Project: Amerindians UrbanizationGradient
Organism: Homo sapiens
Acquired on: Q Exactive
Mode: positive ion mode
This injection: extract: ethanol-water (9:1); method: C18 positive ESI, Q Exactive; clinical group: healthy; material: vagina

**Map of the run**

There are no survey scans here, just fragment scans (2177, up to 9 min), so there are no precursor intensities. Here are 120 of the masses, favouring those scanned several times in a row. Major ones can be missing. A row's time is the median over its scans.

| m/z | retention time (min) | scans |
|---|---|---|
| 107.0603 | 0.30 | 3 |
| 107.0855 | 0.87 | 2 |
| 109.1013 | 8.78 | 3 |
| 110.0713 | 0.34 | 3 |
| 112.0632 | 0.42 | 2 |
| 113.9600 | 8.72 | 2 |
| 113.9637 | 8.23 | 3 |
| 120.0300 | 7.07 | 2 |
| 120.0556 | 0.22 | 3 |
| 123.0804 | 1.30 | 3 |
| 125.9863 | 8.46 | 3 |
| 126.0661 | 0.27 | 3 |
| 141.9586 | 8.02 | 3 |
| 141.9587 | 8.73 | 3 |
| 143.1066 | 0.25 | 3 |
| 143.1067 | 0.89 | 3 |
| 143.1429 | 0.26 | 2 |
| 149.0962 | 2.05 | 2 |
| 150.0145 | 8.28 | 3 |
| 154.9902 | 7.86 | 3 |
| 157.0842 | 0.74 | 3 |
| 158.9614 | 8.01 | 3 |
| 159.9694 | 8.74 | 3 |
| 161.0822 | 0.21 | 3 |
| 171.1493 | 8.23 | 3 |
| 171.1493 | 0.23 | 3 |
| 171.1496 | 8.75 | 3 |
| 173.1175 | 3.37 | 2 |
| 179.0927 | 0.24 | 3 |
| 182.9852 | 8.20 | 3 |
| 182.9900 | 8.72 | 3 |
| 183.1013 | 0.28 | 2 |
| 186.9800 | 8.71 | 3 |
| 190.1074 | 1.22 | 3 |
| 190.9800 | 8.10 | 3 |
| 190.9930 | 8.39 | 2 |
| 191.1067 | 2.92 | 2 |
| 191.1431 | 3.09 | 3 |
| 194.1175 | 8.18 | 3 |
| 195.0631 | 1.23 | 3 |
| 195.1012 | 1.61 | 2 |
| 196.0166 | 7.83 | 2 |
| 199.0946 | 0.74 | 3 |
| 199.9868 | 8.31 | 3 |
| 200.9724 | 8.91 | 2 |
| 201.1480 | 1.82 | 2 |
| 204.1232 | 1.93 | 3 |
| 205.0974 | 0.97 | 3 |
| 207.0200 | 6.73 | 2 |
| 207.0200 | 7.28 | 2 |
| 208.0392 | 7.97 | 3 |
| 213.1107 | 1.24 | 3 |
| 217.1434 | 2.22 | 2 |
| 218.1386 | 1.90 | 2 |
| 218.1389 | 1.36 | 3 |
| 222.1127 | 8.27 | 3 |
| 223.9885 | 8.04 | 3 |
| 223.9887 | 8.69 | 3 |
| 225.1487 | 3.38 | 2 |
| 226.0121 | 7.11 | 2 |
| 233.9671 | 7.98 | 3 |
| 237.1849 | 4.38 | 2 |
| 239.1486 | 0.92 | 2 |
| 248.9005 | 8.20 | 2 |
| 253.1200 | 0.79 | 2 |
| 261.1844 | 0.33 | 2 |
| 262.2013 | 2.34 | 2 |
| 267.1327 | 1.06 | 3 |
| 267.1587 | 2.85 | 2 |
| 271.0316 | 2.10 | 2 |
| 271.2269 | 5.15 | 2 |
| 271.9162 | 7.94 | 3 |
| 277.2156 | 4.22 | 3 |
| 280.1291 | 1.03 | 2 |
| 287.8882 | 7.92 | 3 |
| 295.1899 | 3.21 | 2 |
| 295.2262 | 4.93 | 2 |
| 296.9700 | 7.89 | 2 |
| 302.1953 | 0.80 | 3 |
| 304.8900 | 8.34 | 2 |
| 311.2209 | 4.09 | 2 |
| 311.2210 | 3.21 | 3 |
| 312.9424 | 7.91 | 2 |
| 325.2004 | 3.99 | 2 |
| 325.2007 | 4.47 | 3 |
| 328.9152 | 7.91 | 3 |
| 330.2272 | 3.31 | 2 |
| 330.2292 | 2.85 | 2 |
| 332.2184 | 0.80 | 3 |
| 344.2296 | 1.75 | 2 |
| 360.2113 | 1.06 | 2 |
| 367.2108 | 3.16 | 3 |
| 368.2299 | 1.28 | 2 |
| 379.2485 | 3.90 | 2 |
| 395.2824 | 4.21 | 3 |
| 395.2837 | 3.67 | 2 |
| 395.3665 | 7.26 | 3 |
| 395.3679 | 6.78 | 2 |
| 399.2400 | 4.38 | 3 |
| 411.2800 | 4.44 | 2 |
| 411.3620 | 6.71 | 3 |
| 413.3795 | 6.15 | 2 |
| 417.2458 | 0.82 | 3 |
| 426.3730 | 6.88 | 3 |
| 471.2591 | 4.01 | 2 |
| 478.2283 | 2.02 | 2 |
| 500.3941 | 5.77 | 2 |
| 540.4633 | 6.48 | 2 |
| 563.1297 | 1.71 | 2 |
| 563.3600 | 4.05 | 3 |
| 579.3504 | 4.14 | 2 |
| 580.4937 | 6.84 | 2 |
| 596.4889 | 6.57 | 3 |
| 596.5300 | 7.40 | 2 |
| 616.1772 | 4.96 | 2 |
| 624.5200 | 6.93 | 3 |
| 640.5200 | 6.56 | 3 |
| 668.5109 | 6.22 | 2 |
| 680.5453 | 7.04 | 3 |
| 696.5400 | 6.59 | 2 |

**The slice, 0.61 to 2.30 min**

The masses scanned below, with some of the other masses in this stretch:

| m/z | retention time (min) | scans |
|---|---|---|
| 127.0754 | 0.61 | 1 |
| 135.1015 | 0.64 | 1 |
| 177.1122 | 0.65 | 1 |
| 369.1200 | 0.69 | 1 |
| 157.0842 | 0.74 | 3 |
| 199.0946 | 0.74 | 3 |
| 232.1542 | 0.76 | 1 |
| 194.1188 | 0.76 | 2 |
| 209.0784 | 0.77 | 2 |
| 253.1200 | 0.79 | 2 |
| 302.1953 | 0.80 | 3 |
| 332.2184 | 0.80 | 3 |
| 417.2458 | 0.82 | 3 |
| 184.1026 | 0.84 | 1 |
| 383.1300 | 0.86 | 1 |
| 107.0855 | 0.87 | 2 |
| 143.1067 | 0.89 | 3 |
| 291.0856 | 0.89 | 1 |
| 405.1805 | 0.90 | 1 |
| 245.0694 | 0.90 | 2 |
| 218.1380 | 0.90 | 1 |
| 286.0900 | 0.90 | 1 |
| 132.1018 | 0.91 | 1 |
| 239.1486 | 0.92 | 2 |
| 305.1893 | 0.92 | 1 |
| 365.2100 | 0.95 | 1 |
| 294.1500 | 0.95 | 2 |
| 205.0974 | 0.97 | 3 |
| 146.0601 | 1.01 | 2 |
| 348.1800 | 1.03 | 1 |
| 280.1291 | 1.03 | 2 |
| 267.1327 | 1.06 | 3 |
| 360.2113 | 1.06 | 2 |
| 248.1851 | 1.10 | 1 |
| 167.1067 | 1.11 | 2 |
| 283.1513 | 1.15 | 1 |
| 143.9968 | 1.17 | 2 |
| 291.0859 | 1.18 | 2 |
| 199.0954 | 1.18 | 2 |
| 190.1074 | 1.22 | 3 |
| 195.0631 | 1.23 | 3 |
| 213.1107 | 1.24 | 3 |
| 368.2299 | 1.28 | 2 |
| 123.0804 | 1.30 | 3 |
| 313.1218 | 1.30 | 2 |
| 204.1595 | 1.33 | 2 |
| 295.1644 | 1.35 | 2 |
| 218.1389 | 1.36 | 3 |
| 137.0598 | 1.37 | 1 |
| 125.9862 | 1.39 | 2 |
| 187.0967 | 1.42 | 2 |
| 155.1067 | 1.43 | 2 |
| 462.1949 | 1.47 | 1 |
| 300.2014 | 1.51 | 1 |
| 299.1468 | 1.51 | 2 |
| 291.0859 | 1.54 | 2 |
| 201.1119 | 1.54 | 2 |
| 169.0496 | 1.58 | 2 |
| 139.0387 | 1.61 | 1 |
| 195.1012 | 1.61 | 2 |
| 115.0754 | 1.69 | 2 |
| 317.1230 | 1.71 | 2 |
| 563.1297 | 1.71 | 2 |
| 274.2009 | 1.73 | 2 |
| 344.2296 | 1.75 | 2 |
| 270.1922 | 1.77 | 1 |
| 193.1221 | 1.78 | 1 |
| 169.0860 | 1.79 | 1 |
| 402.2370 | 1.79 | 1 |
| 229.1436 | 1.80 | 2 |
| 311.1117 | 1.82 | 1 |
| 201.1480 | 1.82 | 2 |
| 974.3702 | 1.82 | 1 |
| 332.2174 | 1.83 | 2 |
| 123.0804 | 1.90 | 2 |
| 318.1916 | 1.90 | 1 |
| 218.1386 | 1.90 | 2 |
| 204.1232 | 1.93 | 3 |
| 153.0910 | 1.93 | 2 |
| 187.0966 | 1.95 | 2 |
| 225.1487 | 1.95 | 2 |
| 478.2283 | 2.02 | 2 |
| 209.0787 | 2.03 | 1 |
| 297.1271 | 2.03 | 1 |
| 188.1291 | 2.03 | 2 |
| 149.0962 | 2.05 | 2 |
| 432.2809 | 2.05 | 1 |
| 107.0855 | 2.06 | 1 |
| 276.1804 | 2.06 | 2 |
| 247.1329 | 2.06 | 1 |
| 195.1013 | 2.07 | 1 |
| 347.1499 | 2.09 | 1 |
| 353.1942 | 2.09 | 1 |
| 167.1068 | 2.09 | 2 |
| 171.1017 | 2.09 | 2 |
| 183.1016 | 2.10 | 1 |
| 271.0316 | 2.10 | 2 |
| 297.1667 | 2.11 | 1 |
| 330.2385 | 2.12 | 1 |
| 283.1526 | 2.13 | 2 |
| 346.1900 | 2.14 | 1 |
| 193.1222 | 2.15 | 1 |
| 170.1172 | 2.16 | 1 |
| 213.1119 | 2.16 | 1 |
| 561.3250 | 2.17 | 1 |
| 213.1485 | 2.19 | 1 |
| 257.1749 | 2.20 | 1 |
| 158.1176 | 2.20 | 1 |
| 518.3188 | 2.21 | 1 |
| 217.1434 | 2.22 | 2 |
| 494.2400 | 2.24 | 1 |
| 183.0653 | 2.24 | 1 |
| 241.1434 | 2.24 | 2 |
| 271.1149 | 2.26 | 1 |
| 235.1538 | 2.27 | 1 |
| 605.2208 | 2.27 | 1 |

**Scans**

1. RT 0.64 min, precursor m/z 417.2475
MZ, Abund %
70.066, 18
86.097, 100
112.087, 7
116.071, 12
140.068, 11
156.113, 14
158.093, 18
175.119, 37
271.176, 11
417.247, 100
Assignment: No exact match. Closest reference: isoleucylarginine, CCC(C)C(N)C(=O)NC(CCCN=C(N)N)C(=O)O ([M+H]+ 288.2030), shifted by +129.0426 (+C5H7NO3). Ion C17H33N6O6+, neutral C17H32N6O6. Probably a glutamyl residue added; the site is not known. Treat the relationship as a lead only.
Peak assignments: m/z 70.066 C4H8N+; m/z 86.097 C5H12N+; m/z 112.087 C5H10N3+; m/z 116.071 C5H10NO2+; m/z 156.113 C7H14N3O+; m/z 158.093 C6H12N3O2+; m/z 175.119 C6H15N4O2+; m/z 271.176 C12H23N4O3+; m/z 417.247 C17H33N6O6+ precursor

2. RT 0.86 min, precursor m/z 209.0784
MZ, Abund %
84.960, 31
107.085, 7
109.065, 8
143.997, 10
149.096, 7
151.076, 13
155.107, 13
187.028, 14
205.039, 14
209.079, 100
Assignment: Fragments with one fitting formula: 107.085 C8H11+.

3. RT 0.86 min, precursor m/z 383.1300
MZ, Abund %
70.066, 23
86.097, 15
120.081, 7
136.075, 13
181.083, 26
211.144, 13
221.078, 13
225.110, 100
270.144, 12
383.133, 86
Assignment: Precursor loses C6H10O5 to 221.078. Fragments with one fitting formula: 120.081 C8H10N+, 86.097 C5H12N+, 70.066 C4H8N+. Often a marker: 70.066 (proline immonium); isomers are possible.

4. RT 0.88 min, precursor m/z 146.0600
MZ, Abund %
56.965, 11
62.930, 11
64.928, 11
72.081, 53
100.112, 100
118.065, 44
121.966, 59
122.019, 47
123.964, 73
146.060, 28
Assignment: Best ion formula, uncertain: C9H8NO+. Some main peaks are unassigned, so the spectrum may be mixed.

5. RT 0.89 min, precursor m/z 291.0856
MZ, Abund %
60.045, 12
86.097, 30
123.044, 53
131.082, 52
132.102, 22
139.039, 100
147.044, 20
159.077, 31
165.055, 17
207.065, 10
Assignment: Fragments with one fitting formula: 159.077 C6H11N2O3+, 131.082 C5H11N2O2+, 86.097 C5H12N+, 60.045 C2H6NO+. Often a marker: 86.097 (leucine or isoleucine immonium); isomers are possible.

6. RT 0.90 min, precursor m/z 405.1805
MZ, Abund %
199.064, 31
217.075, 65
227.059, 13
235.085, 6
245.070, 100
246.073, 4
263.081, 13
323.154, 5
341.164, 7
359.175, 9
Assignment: Tentative formulas, best first: C16H29N4O6S+ 0.24.

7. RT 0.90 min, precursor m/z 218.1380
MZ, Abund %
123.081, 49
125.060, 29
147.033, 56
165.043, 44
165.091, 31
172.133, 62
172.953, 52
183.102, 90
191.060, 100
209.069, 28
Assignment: The ion is C10H20NO4+.
Peak assignments: m/z 123.081 C8H11O+; m/z 125.060 C7H9O2+; m/z 165.091 C10H13O2+ (2 H2O + NH3 lost); m/z 172.133 C9H18NO2+ (CH2O2 lost); m/z 183.102 C10H15O3+ (H2O + NH3 lost)

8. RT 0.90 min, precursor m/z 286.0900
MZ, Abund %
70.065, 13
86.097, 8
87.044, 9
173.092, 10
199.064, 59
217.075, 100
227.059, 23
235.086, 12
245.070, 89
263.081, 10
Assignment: Fragments with one fitting formula: 87.044 C4H7O2+, 86.097 C5H12N+, 70.065 C4H8N+.

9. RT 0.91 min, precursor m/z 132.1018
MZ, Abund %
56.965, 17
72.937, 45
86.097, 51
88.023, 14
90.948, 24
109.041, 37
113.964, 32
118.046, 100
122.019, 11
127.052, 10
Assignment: C6H14NO2+; most likely C6H13NO2 as [M+H]+. No structure assigned. Some main peaks are unassigned, so the spectrum may be mixed.

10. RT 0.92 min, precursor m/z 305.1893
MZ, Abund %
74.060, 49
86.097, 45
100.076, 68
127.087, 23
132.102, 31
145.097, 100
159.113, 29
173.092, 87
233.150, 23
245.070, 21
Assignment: Fragments with one fitting formula: 173.092 C7H13N2O3+, 145.097 C6H13N2O2+, 86.097 C5H12N+, 74.060 C3H8NO+. Often a marker: 86.097 (leucine or isoleucine immonium); isomers are possible. Tentative formulas, best first: C14H29N2O3S+ 0.40.

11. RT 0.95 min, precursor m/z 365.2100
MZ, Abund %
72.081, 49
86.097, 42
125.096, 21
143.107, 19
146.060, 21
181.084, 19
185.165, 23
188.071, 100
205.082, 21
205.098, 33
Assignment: Fragments with one fitting formula: 143.107 C8H15O2+, 86.097 C5H12N+, 72.081 C4H10N+. Often a marker: 86.097 (leucine or isoleucine immonium); isomers are possible.

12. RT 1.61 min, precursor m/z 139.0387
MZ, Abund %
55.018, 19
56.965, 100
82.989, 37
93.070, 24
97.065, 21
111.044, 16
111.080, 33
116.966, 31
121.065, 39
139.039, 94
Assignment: Best ion formula, uncertain: C7H7O3+. Some main peaks are unassigned, so the spectrum may be mixed.

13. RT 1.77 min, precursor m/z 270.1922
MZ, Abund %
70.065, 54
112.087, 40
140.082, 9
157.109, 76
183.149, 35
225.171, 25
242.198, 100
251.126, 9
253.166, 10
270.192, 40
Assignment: The ion is C12H24N5O2+. Likely class: Carboxylic acids and derivatives.
Peak assignments: m/z 70.065 C4H8N+; m/z 112.087 C5H10N3+; m/z 140.082 C6H10N3O+; m/z 157.109 C6H13N4O+; m/z 183.149 C10H19N2O+ (C2H5N3O lost); m/z 225.171 C11H21N4O+ (CH3NO lost); m/z 242.198 C11H24N5O+ (CO lost); m/z 253.166 C12H21N4O2+ (NH3 lost); m/z 270.192 C12H24N5O2+ precursor

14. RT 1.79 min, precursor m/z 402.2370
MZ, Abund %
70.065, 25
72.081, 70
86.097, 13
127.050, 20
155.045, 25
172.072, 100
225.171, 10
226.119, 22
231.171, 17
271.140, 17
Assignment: C17H32N5O6+; most likely C17H31N5O6 as [M+H]+. No structure assigned.
Peak assignments: m/z 70.065 C4H8N+; m/z 72.081 C4H10N+; m/z 86.097 C5H12N+; m/z 127.050 C5H7N2O2+; m/z 155.045 C6H7N2O3+; m/z 172.072 C6H10N3O3+; m/z 225.171 C11H21N4O+; m/z 226.119 C10H16N3O3+; m/z 231.171 C11H23N2O3+; m/z 271.140 C11H19N4O4+
Candidates for C17H31N5O6 [M+H]+, with the chance of each: CC(C)CC(NC(=O)C(NC(=O)C(CC(N)=O)NC(=O)CN)C(C)C)C(=O)O (in silico) (0.09); CCC(C)C(NC(=O)C(NC(=O)C(CC(N)=O)NC(=O)CN)C(C)C)C(=O)O (in silico) (0.03); none of these (0.88)

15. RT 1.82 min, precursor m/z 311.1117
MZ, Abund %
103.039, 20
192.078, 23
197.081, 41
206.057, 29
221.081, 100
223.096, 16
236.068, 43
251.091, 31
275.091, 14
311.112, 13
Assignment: The ion is C15H19O7+.
Peak assignments: m/z 103.039 C4H7O3+; m/z 192.078 C11H12O3+•; m/z 197.081 C10H13O4+; m/z 206.057 C11H10O4+•; m/z 221.081 C12H13O4+ (C3H6O3 lost); m/z 223.096 C12H15O4+ (C3H4O3 lost); m/z 236.068 C12H12O5+•; m/z 251.091 C13H15O5+ (C2H4O2 lost); m/z 275.091 C15H15O5+ (2 H2O lost); m/z 311.112 C15H19O7+ precursor

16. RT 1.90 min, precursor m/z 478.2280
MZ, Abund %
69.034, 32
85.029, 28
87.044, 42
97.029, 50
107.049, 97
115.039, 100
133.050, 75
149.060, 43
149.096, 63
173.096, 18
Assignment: The ion is C21H36NO11+. Likely class: Fatty Acyls.
Peak assignments: m/z 69.034 C4H5O+; m/z 85.029 C4H5O2+; m/z 87.044 C4H7O2+; m/z 97.029 C5H5O2+; m/z 107.049 C7H7O+; m/z 115.039 C5H7O3+; m/z 133.050 C5H9O4+; m/z 149.060 C9H9O2+; m/z 149.096 C10H13O+; m/z 173.096 C12H13O+

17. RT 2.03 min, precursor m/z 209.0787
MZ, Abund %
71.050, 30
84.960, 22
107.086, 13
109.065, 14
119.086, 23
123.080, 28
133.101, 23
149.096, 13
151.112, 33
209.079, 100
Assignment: Fragments with one fitting formula: 107.086 C8H11+, 71.050 C4H7O+.

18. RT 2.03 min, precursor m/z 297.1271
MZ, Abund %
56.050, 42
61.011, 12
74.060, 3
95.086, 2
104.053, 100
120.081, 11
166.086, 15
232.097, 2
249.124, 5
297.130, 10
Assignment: [M+H]+ of H-Met-Phe-OH (C14H20N2O3S); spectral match. CSCCC(N)C(=O)NC(Cc1ccccc1)C(=O)O. Belongs to Carboxylic acids and derivatives.
Peak assignments: m/z 56.050 C3H6N+; m/z 61.011 C2H5S+; m/z 74.060 C3H8NO+; m/z 95.086 C7H11+; m/z 104.053 C4H10NS+ (*C(N)CCSC); m/z 120.081 C8H10N+ phenylalanine immonium; m/z 166.086 C9H12NO2+ (*NC(Cc1ccccc1)C(=O)O); m/z 232.097 C13H14NO3+; m/z 249.124 C13H17N2O3+ (CH4S lost); m/z 297.130 C14H21N2O3S+ precursor

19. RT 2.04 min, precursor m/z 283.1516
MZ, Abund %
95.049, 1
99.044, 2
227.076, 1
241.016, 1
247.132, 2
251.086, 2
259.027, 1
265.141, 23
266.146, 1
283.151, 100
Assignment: Best ion formula, uncertain: C13H24NaO5+. This scan alone may not settle the call.
Peak assignments: m/z 95.049 C6H7O+; m/z 99.044 C5H7O2+; m/z 265.141 C13H22NaO4+ (H2O lost); m/z 283.151 C13H24NaO5+ precursor

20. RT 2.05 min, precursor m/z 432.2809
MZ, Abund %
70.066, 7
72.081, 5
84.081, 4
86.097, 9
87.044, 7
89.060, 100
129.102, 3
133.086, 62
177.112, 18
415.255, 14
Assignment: Likely Nonaethylene glycol, OCCOCCOCCOCCOCCOCCOCCOCCOCCO (C18H38O10, [M+NH4]+).
Peak assignments: m/z 87.044 C4H7O2+; m/z 89.060 C4H9O2+ (*CCOCCO); m/z 177.112 C8H17O4+ (*CCOCCOCCOCCO); m/z 415.255 C18H39O10+ (NH3 lost)
Candidates for C18H38O10 [M+NH4]+, with the chance of each: Nonaethylene glycol, OCCOCCOCCOCCOCCOCCOCCOCCOCCO (0.87); none of these (0.13)

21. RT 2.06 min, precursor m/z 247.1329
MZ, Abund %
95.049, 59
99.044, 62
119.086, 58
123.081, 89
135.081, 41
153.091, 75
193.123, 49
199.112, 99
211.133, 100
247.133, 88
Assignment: The ion is C15H19O3+.
Peak assignments: m/z 95.049 C6H7O+; m/z 99.044 C5H7O2+; m/z 119.086 C9H11+; m/z 123.081 C8H11O+; m/z 135.081 C9H11O+; m/z 153.091 C9H13O2+ (C6H6O lost); m/z 193.123 C12H17O2+ (C3H2O lost); m/z 199.112 C14H15O+ (CH4O2 lost); m/z 247.133 C15H19O3+ precursor

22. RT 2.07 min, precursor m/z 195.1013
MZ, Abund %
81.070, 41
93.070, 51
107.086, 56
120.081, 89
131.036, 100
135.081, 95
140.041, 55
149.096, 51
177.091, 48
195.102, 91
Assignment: Precursor loses H2O to 177.091, CH2O2 to 149.096, C2H4O2 to 135.081. Fragments with one fitting formula: 120.081 C8H10N+, 107.086 C8H11+, 93.070 C7H9+, 81.070 C6H9+. Often a marker: 120.081 (phenylalanine immonium); isomers are possible.

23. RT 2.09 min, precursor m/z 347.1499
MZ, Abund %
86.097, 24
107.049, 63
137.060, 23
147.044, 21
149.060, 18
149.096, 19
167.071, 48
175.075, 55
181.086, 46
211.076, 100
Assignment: Fragments with one fitting formula: 149.096 C10H13O+, 86.097 C5H12N+. Often a marker: 86.097 (leucine or isoleucine immonium); isomers are possible.

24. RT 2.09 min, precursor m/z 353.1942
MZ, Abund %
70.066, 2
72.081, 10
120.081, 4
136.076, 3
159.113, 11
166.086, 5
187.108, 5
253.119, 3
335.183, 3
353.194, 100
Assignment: Precursor loses H2O to 335.183. Fragments with one fitting formula: 159.113 C7H15N2O2+, 120.081 C8H10N+, 72.081 C4H10N+, 70.066 C4H8N+. Often a marker: 120.081 (phenylalanine immonium), 70.066 (proline immonium); isomers are possible. Tentative formulas, best first: C15H25N6O4+ 0.38.

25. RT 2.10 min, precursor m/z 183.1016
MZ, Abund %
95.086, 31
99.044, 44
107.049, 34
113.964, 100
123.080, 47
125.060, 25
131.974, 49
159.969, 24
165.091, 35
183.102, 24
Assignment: C10H15O3+; most likely C10H14O3 as [M+H]+. No structure assigned.
Peak assignments: m/z 95.086 C7H11+ (C3H4O3 lost); m/z 99.044 C5H7O2+ (C5H8O lost); m/z 107.049 C7H7O+ (C3H8O2 lost); m/z 123.080 C8H11O+ (C2H4O2 lost); m/z 125.060 C7H9O2+ (C3H6O lost); m/z 165.091 C10H13O2+ (H2O lost); m/z 183.102 C10H15O3+ precursor

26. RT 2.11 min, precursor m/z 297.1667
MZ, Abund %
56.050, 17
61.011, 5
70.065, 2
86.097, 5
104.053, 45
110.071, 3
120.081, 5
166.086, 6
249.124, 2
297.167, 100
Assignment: Fragments with one fitting formula: 120.081 C8H10N+, 86.097 C5H12N+, 70.065 C4H8N+, 56.050 C3H6N+.

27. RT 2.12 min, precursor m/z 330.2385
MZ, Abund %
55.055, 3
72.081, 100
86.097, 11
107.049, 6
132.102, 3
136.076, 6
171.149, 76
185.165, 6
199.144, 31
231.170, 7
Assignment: C16H32N3O4+; most likely C16H31N3O4 as [M+H]+. No structure assigned.
Peak assignments: m/z 72.081 C4H10N+; m/z 86.097 C5H12N+; m/z 107.049 C7H7O+; m/z 136.076 C8H10NO+; m/z 171.149 C9H19N2O+; m/z 185.165 C10H21N2O+; m/z 199.144 C10H19N2O2+; m/z 231.170 C11H23N2O3+ (C5H9NO lost)
Candidates for C16H31N3O4 [M+H]+, with the chance of each: Val-Val-Leu, CC(C)CC(NC(=O)C(NC(=O)C(N)C(C)C)C(C)C)C(=O)O (0.29); Val-Val-Ile, CCC(C)C(NC(=O)C(NC(=O)C(N)C(C)C)C(C)C)C(=O)O (0.18); none of these (0.53)

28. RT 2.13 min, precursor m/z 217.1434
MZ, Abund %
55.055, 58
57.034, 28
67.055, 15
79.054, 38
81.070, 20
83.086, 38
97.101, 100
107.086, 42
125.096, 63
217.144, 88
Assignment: Tentatively the lipid MG 8:0;O (C11H22O5, [M+H-H2O]+).
Peak assignments: m/z 55.055 C4H7+; m/z 57.034 C3H5O+; m/z 67.055 C5H7+; m/z 79.054 C6H7+; m/z 81.070 C6H9+; m/z 83.086 C6H11+; m/z 97.101 C7H13+; m/z 107.086 C8H11+; m/z 217.144 C11H21O4+ precursor

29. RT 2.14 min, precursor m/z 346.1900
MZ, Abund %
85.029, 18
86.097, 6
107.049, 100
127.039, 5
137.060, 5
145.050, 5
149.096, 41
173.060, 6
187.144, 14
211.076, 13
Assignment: Fragments with one fitting formula: 86.097 C5H12N+, 85.029 C4H5O2+.

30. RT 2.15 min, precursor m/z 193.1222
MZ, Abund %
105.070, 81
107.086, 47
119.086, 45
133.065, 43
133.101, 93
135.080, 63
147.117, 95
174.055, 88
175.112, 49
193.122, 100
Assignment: The ion is C12H17O2+.
Peak assignments: m/z 105.070 C8H9+ (C4H8O2 lost); m/z 107.086 C8H11+ (C4H6O2 lost); m/z 119.086 C9H11+ (C3H6O2 lost); m/z 133.065 C9H9O+ (C3H8O lost); m/z 135.080 C9H11O+ (C3H6O lost); m/z 147.117 C11H15+ (CH2O2 lost); m/z 175.112 C12H15O+ (H2O lost); m/z 193.122 C12H17O2+ precursor

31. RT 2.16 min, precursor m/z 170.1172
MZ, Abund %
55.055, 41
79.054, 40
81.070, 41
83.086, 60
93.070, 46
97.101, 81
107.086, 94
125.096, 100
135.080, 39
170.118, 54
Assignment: The ion is C9H16NO2+.
Peak assignments: m/z 55.055 C4H7+; m/z 79.054 C6H7+ (C3H9NO2 lost); m/z 81.070 C6H9+ (C3H7NO2 lost); m/z 83.086 C6H11+ (C3H5NO2 lost); m/z 93.070 C7H9+ (C2H7NO2 lost); m/z 97.101 C7H13+ (C2H3NO2 lost); m/z 107.086 C8H11+ (CH5NO2 lost); m/z 135.080 C9H11O+ (H2O + NH3 lost); m/z 170.118 C9H16NO2+ precursor

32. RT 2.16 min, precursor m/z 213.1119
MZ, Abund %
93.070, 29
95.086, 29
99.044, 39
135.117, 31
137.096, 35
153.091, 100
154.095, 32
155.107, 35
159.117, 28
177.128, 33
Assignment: The ion is C11H17O4+.
Peak assignments: m/z 93.070 C7H9+; m/z 95.086 C7H11+; m/z 99.044 C5H7O2+; m/z 137.096 C9H13O+ (C2H4O3 lost); m/z 153.091 C9H13O2+ (C2H4O2 lost); m/z 155.107 C9H15O2+ (C2H2O2 lost)

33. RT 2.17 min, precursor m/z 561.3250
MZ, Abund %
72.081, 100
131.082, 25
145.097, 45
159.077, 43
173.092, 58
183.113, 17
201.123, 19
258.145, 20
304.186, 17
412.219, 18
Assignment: C24H45N6O9+; most likely C24H44N6O9 as [M+H]+. No structure assigned. Likely class: Carboxylic acids and derivatives.
Peak assignments: m/z 72.081 C4H10N+; m/z 131.082 C5H11N2O2+; m/z 145.097 C6H13N2O2+; m/z 159.077 C6H11N2O3+; m/z 173.092 C7H13N2O3+; m/z 183.113 C9H15N2O2+; m/z 201.123 C9H17N2O3+; m/z 258.145 C11H20N3O4+; m/z 304.186 C13H26N3O5+; m/z 412.219 C18H30N5O6+

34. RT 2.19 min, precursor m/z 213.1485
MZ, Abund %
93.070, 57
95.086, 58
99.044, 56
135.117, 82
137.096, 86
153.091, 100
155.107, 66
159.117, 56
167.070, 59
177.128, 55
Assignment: C12H21O3+; most likely C12H20O3 as [M+H]+. No structure assigned.
Peak assignments: m/z 93.070 C7H9+; m/z 95.086 C7H11+; m/z 99.044 C5H7O2+; m/z 137.096 C9H13O+ (C3H8O2 lost); m/z 153.091 C9H13O2+ (C3H8O lost); m/z 155.107 C9H15O2+ (C3H6O lost); m/z 159.117 C12H15+ (3 H2O lost); m/z 177.128 C12H17O+ (2 H2O lost)

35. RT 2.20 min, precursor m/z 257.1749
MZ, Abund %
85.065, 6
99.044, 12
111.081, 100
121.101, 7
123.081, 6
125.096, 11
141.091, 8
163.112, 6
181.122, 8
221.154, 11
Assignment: The ion is C14H25O4+.
Peak assignments: m/z 85.065 C5H9O+; m/z 99.044 C5H7O2+; m/z 111.081 C7H11O+; m/z 123.081 C8H11O+; m/z 141.091 C8H13O2+; m/z 163.112 C11H15O+; m/z 181.122 C11H17O2+ (C3H8O2 lost); m/z 221.154 C14H21O2+ (2 H2O lost)

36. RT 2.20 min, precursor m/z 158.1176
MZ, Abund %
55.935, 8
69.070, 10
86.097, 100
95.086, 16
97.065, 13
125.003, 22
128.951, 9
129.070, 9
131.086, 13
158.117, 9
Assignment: The ion is C8H16NO2+. This scan alone may not settle the call.
Peak assignments: m/z 69.070 C5H9+ (C3H7NO2 lost); m/z 86.097 C5H12N+ (C3H4O2 lost); m/z 95.086 C7H11+ (CH5NO2 lost); m/z 97.065 C6H9O+ (C2H7NO lost); m/z 158.117 C8H16NO2+ precursor

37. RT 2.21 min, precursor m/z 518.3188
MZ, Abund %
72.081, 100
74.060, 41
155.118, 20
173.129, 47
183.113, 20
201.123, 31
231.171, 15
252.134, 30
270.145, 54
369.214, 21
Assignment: Best ion formula, uncertain: C23H44N5O8+.
Peak assignments: m/z 72.081 C4H10N+; m/z 74.060 C3H8NO+; m/z 155.118 C8H15N2O+; m/z 173.129 C8H17N2O2+; m/z 183.113 C9H15N2O2+; m/z 201.123 C9H17N2O3+; m/z 231.171 C11H23N2O3+; m/z 252.134 C12H18N3O3+; m/z 270.145 C12H20N3O4+; m/z 369.214 C17H29N4O5+
Candidates for C23H43N5O8 [M+H]+, with the chance of each: CC(C)CC(NC(=O)C(CO)NC(=O)C(NC(=O)C(NC(=O)C(N)C(C)C)C(C)O)C(C)C)C(=O)O (0.06); CCC(C)C(NC(=O)C(NC(=O)C(CO)NC(=O)C(NC(=O)C(N)CO)C(C)CC)C(C)C)C(=O)O (in silico) (0.05); none of these (0.89)

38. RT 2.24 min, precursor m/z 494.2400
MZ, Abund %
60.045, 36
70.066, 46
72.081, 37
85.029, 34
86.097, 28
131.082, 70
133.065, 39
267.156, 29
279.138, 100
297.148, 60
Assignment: The ion is C25H36NO9+.
Peak assignments: m/z 85.029 C4H5O2+; m/z 133.065 C9H9O+; m/z 297.148 C19H21O3+

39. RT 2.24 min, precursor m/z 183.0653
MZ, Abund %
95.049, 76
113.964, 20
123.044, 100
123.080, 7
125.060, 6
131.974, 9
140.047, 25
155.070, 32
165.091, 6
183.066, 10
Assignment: C9H11O4+; most likely C9H10O4 as [M+H]+. No structure assigned.
Peak assignments: m/z 95.049 C6H7O+ (C3H4O3 lost); m/z 123.044 C7H7O2+ (C2H4O2 lost); m/z 125.060 C7H9O2+ (C2H2O2 lost); m/z 140.047 C7H8O3+•; m/z 155.070 C8H11O3+ (CO lost); m/z 183.066 C9H11O4+ precursor
Candidates for C9H10O4 [M+H]+, with the chance of each: Syringaldehyde, COc1cc(C=O)cc(OC)c1O (0.28); 5-hydroxy-2,4-dimethoxybenzaldehyde, COc1cc(OC)c(C=O)cc1O (0.03); 4-hydroxy-2,5-dimethoxybenzaldehyde, COc1cc(C=O)c(OC)cc1O (0.03); none of these (0.66)

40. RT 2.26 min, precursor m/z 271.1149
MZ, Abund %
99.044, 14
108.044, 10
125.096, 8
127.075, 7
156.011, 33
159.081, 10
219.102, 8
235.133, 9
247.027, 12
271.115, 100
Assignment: Best ion formula, uncertain: C11H20NaO6+. Another ion of the same compound would help confirm this.

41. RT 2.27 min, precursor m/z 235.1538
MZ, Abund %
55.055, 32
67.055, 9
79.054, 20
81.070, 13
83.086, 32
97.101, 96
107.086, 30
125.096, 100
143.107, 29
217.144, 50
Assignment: Comes out with scan 28, and together they fit one molecule, C11H22O5, as [M+H-H2O]+ there and [M+H]+ here. Tentatively the lipid MG 8:0;O (C11H22O5, [M+H]+).
Peak assignments: m/z 55.055 C4H7+; m/z 67.055 C5H7+; m/z 79.054 C6H7+; m/z 81.070 C6H9+; m/z 83.086 C6H11+; m/z 97.101 C7H13+; m/z 107.086 C8H11+; m/z 143.107 C8H15O2+ (C3H8O3 lost); m/z 217.144 C11H21O4+ (H2O lost)

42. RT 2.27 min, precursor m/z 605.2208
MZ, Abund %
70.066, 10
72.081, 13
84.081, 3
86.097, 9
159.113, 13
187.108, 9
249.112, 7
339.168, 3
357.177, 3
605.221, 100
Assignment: Fragments with one fitting formula: 86.097 C5H12N+, 84.081 C5H10N+, 72.081 C4H10N+, 70.066 C4H8N+. Often a marker: 86.097 (leucine or isoleucine immonium), 84.081 (lysine or pipecolate immonium), 70.066 (proline immonium); isomers are possible.

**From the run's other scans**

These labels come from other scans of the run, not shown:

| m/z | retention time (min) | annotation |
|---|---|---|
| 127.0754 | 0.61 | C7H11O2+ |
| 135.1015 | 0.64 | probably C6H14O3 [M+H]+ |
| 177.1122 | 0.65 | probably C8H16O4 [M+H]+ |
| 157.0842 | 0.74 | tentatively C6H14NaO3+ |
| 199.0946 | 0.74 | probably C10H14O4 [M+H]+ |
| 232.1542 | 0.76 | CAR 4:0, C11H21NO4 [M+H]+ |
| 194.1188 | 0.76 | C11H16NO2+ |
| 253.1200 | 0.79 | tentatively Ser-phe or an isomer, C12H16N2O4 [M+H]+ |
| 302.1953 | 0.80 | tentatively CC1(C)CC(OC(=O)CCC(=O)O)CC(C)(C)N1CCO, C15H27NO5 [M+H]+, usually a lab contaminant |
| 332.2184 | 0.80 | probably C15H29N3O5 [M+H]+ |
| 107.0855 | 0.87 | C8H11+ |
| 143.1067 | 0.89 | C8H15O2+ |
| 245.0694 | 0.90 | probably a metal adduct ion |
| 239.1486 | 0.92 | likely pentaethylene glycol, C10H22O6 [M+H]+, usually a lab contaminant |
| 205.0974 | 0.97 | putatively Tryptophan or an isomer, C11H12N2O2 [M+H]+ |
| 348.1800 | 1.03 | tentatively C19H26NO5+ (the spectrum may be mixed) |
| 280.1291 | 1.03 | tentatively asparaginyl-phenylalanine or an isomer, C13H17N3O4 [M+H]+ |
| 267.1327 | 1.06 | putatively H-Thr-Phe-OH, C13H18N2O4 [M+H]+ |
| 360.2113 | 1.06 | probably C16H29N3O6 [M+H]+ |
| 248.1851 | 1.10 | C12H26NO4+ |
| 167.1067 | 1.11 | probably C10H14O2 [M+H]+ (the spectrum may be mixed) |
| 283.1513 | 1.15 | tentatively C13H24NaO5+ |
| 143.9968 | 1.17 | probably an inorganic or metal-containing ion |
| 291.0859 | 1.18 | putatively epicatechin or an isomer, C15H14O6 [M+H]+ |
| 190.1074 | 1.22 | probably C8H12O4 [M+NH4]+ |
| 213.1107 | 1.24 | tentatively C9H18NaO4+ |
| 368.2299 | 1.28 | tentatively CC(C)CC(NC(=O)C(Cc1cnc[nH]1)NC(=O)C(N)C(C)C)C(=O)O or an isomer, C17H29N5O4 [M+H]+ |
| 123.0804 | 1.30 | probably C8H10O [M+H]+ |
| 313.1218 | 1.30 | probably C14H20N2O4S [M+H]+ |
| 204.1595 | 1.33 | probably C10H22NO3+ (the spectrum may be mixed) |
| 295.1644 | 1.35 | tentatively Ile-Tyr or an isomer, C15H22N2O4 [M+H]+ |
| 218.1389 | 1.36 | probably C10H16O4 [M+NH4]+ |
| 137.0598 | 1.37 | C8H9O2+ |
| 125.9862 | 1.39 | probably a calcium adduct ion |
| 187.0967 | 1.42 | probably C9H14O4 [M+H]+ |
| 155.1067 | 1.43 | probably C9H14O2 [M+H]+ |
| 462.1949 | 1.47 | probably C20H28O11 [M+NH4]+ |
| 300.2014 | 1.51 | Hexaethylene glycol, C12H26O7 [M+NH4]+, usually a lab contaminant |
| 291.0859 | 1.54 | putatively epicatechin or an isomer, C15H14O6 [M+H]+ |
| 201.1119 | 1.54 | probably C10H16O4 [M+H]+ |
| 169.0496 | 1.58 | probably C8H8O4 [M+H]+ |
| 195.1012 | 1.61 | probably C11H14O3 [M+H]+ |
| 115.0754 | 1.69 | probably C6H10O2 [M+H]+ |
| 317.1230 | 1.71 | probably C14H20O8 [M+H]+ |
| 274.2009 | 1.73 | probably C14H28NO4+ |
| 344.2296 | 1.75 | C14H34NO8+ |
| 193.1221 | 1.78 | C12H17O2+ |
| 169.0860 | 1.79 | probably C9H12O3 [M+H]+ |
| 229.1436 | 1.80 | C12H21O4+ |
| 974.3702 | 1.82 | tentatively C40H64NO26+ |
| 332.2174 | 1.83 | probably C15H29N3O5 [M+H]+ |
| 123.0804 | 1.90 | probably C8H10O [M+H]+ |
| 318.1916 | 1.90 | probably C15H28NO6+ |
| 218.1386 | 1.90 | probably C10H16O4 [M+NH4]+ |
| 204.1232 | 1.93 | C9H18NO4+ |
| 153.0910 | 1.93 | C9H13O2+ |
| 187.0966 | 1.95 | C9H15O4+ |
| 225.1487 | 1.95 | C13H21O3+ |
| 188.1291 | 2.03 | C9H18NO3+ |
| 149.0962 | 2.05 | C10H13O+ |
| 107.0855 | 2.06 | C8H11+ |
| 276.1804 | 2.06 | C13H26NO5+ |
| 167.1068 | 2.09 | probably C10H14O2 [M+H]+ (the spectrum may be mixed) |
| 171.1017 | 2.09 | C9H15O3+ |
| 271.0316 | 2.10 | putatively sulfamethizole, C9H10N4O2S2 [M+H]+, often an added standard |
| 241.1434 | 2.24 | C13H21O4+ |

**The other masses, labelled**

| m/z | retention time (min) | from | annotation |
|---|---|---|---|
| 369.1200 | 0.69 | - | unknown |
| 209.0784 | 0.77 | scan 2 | unknown |
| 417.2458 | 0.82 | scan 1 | probably C17H32N6O6 [M+H]+ |
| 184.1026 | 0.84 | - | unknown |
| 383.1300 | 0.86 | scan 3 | unknown |
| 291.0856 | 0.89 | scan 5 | unknown |
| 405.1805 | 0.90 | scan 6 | unknown |
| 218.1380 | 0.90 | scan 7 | C10H20NO4+ |
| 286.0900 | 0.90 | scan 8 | unknown |
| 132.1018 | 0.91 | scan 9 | probably C6H13NO2 [M+H]+ (the spectrum may be mixed) |
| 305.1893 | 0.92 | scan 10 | unknown |
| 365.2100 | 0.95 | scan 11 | unknown |
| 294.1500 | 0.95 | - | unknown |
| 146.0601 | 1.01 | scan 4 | tentatively C9H8NO+ (the spectrum may be mixed) |
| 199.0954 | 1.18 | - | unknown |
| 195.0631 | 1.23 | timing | probably [M+Na]+ of the molecule that gives 190.1074 (C8H12O4) |
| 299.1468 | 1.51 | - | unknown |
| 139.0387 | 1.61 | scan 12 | tentatively C7H7O3+ (the spectrum may be mixed) |
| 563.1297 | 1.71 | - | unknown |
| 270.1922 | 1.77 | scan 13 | C12H24N5O2+ |
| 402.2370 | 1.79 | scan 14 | probably C17H31N5O6 [M+H]+ |
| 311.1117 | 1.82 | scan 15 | C15H19O7+ |
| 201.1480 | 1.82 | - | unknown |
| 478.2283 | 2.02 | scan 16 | C21H36NO11+ |
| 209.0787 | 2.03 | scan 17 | unknown |
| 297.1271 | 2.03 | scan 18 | putatively H-Met-Phe-OH, C14H20N2O3S [M+H]+ |
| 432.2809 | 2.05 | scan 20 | likely Nonaethylene glycol, C18H38O10 [M+NH4]+, usually a lab contaminant |
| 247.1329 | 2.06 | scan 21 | C15H19O3+ |
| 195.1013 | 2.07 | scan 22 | unknown |
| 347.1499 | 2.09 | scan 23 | unknown |
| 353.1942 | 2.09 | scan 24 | unknown |
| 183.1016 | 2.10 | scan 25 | probably C10H14O3 [M+H]+ |
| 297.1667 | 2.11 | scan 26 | unknown |
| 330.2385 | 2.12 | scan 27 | probably C16H31N3O4 [M+H]+ |
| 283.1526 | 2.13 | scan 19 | tentatively C13H24NaO5+ |
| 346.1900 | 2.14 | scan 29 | unknown |
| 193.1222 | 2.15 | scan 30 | C12H17O2+ |
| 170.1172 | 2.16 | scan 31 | C9H16NO2+ |
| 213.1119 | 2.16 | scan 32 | C11H17O4+ |
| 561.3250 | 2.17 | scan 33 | probably C24H44N6O9 [M+H]+ |
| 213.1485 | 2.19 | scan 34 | probably C12H20O3 [M+H]+ |
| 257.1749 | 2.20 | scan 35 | C14H25O4+ |
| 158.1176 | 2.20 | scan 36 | probably C8H16NO2+ |
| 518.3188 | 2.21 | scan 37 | tentatively C23H44N5O8+ |
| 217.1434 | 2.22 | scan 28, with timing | probably [M+H-H2O]+ of the molecule that gives 235.1538 (tentatively MG 8:0;O) |
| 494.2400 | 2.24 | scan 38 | C25H36NO9+ |
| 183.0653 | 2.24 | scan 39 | probably C9H10O4 [M+H]+ |
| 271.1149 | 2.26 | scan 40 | tentatively C11H20NaO6+ |
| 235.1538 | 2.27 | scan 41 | tentatively MG 8:0;O, C11H22O5 [M+H]+ |
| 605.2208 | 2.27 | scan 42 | unknown |

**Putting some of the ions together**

- At 1.22 min, 2 masses probably come from one molecule, C8H12O4: 190.1074 [M+NH4]+ and 195.0631 [M+Na]+.
- At 2.27 min, 2 masses probably come from one molecule, tentatively MG 8:0;O (C11H22O5): 235.1538 [M+H]+ and 217.1434 [M+H-H2O]+.